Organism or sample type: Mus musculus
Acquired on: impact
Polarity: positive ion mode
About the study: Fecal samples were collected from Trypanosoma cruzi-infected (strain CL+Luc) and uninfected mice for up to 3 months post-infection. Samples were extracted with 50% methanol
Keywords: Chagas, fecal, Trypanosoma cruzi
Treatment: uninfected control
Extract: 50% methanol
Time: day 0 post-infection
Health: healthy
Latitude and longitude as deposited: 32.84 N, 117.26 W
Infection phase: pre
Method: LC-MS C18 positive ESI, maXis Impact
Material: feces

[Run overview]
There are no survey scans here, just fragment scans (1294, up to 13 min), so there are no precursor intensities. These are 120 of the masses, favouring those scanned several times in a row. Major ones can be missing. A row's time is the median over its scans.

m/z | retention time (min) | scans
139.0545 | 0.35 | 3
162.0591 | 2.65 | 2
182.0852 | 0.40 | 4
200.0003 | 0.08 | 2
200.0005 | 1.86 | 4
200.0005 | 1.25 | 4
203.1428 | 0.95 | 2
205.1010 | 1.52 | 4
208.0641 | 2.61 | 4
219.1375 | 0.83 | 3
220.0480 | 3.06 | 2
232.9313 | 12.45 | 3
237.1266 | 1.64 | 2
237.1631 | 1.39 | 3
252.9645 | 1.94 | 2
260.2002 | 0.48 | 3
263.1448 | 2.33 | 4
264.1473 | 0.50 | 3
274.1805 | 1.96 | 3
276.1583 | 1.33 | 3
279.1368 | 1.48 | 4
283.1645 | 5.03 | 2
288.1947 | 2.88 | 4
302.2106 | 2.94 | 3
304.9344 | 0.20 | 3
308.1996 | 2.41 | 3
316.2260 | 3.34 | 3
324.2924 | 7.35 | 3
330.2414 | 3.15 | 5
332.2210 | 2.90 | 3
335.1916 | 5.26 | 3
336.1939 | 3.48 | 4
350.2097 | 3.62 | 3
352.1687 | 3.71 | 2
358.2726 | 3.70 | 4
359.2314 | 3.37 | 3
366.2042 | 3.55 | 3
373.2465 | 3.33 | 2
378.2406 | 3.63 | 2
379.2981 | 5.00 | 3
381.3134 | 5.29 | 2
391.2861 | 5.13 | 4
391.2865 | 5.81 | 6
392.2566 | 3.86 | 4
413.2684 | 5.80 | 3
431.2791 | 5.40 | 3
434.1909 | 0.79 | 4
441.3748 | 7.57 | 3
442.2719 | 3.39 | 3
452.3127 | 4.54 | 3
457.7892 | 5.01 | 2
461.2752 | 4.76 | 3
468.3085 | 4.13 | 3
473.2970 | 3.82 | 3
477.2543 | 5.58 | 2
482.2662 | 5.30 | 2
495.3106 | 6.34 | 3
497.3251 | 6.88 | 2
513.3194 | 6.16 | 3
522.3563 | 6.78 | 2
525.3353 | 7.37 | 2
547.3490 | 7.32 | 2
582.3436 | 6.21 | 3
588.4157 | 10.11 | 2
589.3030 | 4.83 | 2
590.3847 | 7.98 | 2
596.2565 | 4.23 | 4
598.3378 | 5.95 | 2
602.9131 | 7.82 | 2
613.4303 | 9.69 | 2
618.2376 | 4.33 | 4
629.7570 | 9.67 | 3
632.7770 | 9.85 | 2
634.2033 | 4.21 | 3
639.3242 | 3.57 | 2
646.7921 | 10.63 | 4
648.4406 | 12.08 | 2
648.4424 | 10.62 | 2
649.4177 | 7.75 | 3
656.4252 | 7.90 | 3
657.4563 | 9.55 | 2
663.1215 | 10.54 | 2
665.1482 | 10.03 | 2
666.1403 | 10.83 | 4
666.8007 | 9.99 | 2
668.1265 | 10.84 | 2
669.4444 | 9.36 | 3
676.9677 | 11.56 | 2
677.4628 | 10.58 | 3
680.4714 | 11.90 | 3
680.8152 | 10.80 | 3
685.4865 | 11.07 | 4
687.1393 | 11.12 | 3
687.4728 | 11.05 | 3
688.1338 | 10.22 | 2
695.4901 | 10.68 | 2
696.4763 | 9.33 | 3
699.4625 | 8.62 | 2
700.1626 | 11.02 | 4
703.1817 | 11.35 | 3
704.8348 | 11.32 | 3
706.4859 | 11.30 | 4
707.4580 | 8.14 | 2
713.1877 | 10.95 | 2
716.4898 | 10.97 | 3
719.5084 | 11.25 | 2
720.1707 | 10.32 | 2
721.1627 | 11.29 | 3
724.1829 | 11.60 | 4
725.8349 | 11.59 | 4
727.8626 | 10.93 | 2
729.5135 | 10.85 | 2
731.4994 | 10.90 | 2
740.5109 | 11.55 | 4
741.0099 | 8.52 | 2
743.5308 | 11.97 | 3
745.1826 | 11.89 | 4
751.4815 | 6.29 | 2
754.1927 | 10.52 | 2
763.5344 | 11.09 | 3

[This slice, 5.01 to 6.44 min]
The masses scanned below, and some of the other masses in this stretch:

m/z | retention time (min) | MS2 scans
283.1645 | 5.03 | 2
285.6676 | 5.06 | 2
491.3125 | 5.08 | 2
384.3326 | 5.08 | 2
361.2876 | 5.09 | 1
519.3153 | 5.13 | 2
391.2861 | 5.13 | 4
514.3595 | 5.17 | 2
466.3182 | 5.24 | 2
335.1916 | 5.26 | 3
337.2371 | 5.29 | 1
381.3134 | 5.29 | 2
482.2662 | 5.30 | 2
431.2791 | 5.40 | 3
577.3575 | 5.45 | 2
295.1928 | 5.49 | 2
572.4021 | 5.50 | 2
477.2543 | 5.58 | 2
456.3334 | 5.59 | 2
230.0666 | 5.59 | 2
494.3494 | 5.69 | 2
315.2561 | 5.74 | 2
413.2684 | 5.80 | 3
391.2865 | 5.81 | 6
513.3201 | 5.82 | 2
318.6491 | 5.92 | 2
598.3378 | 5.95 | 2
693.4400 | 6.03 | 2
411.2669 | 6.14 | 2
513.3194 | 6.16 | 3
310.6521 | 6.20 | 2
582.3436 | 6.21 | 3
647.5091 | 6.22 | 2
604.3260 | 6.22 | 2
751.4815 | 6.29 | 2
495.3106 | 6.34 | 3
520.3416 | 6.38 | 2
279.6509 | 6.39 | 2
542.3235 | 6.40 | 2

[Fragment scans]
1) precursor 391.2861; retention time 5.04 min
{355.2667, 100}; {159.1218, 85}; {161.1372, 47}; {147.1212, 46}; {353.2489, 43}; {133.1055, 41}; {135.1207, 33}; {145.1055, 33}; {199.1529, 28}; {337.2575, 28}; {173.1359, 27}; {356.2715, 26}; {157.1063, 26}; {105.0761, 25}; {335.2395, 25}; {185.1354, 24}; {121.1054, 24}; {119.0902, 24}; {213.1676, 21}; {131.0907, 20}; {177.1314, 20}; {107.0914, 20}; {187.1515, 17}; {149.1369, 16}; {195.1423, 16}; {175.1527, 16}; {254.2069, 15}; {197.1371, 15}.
Ion formula C24H39O4+; adduct and structure open. This scan alone may not settle the call. Much of the strong signal is not assigned to this ion.

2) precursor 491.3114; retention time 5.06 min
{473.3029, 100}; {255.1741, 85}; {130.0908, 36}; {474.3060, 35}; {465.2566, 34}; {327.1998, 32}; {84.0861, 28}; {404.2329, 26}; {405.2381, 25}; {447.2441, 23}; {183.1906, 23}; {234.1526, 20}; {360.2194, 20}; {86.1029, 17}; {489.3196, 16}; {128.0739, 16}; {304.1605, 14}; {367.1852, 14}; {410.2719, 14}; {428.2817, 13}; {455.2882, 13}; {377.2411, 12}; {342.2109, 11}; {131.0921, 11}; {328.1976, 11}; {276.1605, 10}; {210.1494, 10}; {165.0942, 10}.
Tentative composition C27H43N2O6+. This scan alone may not settle the call.
Peak formulas, by exact mass:
- 210.1494: C12H20NO2+
- 276.1605: C16H22NO3+
- 360.2194: C21H30NO4+
- 367.1852: C18H27N2O6+
- 405.2381: C22H33N2O5+
- 410.2719: C26H36NO3+
- 428.2817: C26H38NO4+
- 473.3029: C27H41N2O5+

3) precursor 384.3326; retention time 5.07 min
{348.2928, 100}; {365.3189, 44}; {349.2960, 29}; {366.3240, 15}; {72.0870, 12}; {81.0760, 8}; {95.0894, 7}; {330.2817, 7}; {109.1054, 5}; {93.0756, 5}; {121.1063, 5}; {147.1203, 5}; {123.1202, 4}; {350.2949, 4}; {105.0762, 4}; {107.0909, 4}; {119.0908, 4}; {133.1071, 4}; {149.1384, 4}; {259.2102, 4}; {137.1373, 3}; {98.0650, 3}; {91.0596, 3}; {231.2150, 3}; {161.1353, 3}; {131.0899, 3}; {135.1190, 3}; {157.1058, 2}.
No annotation.

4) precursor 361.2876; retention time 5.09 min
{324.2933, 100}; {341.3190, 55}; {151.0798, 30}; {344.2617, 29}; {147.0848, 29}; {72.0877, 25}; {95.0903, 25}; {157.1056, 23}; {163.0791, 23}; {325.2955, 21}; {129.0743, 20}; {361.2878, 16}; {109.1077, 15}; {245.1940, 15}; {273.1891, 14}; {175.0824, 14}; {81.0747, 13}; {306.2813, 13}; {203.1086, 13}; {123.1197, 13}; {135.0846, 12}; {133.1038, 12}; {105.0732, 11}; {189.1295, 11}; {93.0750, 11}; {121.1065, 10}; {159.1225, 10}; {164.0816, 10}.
Ion formula C22H37N2O2+; adduct and structure open. This scan alone may not settle the call. Much of the strong signal is not assigned to this ion.

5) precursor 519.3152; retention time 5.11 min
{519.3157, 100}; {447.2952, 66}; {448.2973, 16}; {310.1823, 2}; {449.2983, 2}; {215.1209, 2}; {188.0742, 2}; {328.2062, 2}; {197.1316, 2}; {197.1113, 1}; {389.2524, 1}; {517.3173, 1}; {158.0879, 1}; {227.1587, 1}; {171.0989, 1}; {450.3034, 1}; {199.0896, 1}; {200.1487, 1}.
Tentative composition C24H48NaO10+. Another ion of the same compound would help confirm this.

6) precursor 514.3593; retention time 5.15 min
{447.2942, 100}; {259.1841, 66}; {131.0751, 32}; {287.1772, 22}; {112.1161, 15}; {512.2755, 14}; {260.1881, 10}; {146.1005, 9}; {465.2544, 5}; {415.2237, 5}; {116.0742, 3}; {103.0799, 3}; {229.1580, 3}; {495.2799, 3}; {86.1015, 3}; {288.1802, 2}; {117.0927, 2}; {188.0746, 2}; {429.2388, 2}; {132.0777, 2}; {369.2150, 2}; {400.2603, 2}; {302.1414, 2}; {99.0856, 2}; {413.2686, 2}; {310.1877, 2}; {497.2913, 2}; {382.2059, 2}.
Tentative composition C24H52NO10+. This scan alone may not settle the call.
Peak formulas, by exact mass:
- 447.2942: C23H43O8+

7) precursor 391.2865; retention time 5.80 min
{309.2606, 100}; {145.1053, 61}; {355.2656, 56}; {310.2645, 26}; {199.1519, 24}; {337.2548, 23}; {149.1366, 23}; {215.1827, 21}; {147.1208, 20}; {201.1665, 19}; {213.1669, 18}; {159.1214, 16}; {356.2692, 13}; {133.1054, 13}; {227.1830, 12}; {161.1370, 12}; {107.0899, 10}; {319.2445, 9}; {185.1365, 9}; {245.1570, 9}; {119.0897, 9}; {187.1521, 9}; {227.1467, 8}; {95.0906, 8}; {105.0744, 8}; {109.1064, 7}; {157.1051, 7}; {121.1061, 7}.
12-Ketolithocholic acid, C24H38O4, [M+H]+, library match (level 2). SMILES CC(CCC(=O)O)C1CCC2C3CCC4CC(O)CCC4(C)C3CC(=O)C12C.
Peak formulas, by exact mass:
- 201.1665: C15H21+
- 213.1669: C16H21+
- 215.1827: C16H23+
- 245.1570: C16H21O2+
- 309.2606: C23H33+
- 319.2445: C24H31+
- 337.2548: C24H33O+
- 355.2656: C24H35O2+

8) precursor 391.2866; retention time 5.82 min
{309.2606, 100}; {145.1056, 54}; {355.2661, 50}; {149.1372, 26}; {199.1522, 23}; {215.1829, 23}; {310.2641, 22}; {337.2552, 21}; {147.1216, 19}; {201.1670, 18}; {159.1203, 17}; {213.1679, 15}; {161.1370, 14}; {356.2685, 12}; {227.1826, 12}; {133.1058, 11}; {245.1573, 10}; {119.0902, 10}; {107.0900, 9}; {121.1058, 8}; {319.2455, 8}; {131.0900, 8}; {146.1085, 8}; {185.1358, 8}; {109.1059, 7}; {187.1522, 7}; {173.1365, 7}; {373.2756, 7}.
Ion formula C24H39O4+; adduct and structure open. This scan alone may not settle the call.

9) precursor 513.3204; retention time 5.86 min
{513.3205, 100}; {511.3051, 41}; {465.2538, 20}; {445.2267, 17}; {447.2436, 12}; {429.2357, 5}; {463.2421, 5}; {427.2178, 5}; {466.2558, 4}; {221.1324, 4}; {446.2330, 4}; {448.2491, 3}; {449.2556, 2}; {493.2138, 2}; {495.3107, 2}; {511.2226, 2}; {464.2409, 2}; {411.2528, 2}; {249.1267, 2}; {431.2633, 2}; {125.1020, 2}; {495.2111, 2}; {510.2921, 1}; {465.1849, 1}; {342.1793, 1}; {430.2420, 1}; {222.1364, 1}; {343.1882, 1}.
Tentative composition C29H46NaO6+. This scan alone may not settle the call.

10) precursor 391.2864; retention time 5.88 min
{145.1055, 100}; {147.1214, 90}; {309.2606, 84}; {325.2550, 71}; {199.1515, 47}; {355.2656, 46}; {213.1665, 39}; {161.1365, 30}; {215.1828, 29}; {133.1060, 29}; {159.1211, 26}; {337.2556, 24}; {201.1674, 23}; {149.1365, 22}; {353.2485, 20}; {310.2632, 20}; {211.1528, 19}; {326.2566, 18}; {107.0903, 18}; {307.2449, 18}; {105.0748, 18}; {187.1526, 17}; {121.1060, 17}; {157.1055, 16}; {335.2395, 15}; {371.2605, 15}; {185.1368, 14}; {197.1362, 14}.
Ion formula C24H39O4+; adduct and structure open. This scan alone may not settle the call. Much of the strong signal is not assigned to this ion.

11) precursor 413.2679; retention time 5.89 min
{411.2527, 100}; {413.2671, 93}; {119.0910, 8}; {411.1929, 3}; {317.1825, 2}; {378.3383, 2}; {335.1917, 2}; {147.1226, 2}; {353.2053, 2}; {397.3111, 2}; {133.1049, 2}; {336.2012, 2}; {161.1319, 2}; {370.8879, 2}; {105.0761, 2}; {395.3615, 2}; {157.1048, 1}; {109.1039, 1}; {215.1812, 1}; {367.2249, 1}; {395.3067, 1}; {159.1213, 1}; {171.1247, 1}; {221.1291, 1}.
Elutes with scan 7, and together they fit one molecule, C24H38O4, as [M+H]+ there and [M+Na]+ here. That would make the ion C24H38NaO4+.

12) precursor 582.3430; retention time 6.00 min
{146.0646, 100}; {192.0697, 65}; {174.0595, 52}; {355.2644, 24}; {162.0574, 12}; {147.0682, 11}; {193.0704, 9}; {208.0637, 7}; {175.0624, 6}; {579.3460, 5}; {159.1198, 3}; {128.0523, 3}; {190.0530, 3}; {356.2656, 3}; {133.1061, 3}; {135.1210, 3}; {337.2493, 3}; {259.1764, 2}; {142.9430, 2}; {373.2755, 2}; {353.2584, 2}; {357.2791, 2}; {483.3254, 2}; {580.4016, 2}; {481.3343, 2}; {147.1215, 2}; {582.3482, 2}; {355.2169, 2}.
Tentative composition C34H48NO7+. This scan alone may not settle the call.

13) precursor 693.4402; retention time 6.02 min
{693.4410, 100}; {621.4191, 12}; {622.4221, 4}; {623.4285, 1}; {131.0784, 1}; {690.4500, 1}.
Likely formula C33H66O13 ([M+Na]+, ion C33H66NaO13+). Another ion of the same compound would help confirm this.

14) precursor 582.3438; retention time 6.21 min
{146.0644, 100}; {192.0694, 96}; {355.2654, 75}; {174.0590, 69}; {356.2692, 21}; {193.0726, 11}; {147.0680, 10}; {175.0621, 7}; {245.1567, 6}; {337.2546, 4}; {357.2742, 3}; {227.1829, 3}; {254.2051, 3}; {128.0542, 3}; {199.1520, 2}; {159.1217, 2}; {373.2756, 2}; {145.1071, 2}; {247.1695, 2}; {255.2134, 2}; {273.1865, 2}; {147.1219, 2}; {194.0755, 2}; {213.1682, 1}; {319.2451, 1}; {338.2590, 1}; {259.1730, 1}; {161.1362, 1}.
Ion formula C34H48NO7+; adduct and structure open. This scan alone may not settle the call.

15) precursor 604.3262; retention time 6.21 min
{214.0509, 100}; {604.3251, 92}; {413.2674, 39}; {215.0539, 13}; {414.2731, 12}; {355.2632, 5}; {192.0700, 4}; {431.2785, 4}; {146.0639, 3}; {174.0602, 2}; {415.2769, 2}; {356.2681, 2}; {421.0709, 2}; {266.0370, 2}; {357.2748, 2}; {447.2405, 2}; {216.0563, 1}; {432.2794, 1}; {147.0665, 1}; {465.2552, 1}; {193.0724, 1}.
Tentative composition C34H47NNaO7+.
Structure candidates for C34H47NO7 [M+Na]+, most likely first:
- CC(CCC(=O)O)C1CCC2C3C(O)CC4CC(OC(=O)CC5C(=O)Nc6ccccc65)CCC4(C)C3CC(O)C12C (in silico): 23%
- other: 77%
Peak formulas, by exact mass:
- 214.0509: C12H8NO3+
- 604.3251: precursor

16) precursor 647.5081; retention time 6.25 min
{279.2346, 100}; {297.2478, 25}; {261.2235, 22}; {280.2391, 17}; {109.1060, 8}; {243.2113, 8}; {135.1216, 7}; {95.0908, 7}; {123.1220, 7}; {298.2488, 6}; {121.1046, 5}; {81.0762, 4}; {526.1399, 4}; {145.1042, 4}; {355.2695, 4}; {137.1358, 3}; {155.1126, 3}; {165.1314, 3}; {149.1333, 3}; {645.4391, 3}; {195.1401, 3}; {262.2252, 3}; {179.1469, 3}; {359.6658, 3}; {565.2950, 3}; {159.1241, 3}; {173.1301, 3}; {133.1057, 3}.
Tentative composition C36H71O9+.
Peak formulas, by exact mass:
- 243.2113: C18H27+
- 261.2235: C18H29O+
- 279.2346: C18H31O2+

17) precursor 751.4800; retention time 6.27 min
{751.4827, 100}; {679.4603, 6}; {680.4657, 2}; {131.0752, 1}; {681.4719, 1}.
Tentative composition C36H72NaO14+. Another ion of the same compound would help confirm this.
Peak formulas, by exact mass:
- 679.4603: C33H68NaO12+
- 751.4827: precursor

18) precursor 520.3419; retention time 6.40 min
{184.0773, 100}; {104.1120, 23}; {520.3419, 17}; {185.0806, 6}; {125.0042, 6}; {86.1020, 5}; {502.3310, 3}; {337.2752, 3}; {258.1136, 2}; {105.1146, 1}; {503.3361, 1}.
Likely formula C26H50NO7P ([M+H]+, ion C26H51NO7P+). Likely class: Glycerophospholipids.
Peak formulas, by exact mass:
- 184.0773: C12H10NO+
- 520.3419: precursor

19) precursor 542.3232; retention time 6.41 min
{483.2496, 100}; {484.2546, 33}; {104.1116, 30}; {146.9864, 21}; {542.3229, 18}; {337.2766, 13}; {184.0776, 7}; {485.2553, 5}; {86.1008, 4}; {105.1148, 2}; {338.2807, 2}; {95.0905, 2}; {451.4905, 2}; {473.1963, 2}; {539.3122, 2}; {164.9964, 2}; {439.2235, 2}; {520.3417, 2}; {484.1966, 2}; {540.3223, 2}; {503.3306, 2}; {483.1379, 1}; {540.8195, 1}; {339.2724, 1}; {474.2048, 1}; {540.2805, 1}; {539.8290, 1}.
Comes out with scan 18, and together they fit one molecule, C26H50NO7P, as [M+H]+ there and [M+Na]+ here. So this ion is probably C26H50NNaO7P+.
Peak formulas, by exact mass:
- 146.9864: C4H4O4P+
- 184.0776: C12H10NO+
- 337.2766: C21H37O3+
- 483.2496: C23H41NaO7P+
- 542.3229: precursor

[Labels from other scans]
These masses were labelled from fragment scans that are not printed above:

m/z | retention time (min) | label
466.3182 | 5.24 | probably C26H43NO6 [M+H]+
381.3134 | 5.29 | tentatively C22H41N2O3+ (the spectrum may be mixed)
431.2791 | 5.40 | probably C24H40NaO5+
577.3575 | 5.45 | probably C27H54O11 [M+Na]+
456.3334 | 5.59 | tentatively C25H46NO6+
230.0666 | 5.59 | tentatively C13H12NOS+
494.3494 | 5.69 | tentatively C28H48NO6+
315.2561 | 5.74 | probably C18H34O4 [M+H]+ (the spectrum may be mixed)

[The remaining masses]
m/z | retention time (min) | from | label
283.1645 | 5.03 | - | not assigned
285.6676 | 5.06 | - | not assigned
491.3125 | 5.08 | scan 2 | tentatively C27H43N2O6+
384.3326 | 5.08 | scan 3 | not assigned
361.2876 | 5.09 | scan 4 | probably C22H37N2O2+ (the spectrum may be mixed)
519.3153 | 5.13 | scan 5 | tentatively C24H48NaO10+
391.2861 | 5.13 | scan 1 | probably C24H39O4+ (the spectrum may be mixed)
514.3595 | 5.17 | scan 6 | tentatively C24H52NO10+
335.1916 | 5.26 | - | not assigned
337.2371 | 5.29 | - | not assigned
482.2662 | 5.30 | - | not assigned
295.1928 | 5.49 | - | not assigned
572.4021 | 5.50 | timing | probably [M+NH4]+ of the molecule that gives 577.3575 (C27H54O11)
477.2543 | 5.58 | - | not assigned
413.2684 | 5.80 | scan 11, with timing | probably [M+Na]+ of the molecule that gives 391.2865 (putatively 12-Ketolithocholic acid)
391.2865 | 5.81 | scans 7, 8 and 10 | putatively 12-Ketolithocholic acid, C24H38O4 [M+H]+
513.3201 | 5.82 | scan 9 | tentatively C29H46NaO6+
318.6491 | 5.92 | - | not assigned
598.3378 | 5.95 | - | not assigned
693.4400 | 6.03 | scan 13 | probably C33H66O13 [M+Na]+
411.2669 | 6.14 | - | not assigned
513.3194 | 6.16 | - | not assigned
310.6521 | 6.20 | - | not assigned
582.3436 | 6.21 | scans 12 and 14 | tentatively C34H48NO7+
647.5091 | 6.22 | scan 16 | tentatively C36H71O9+
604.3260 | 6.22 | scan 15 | tentatively C34H47NNaO7+
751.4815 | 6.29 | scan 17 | tentatively C36H72NaO14+
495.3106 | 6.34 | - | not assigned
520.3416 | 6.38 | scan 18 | probably C26H50NO7P [M+H]+
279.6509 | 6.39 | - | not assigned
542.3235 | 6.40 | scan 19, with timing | probably [M+Na]+ of the molecule that gives 520.3416 (C26H50NO7P)

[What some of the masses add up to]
- At 5.45 min, 2 masses probably come from one molecule, C27H54O11: 577.3575 [M+Na]+ and 572.4021 [M+NH4]+.
- At 5.81 min, 2 masses probably come from one molecule, putatively 12-Ketolithocholic acid (C24H38O4): 391.2865 [M+H]+ and 413.2684 [M+Na]+.
- At 6.38 min, 2 masses probably come from one molecule, C26H50NO7P: 520.3416 [M+H]+ and 542.3235 [M+Na]+.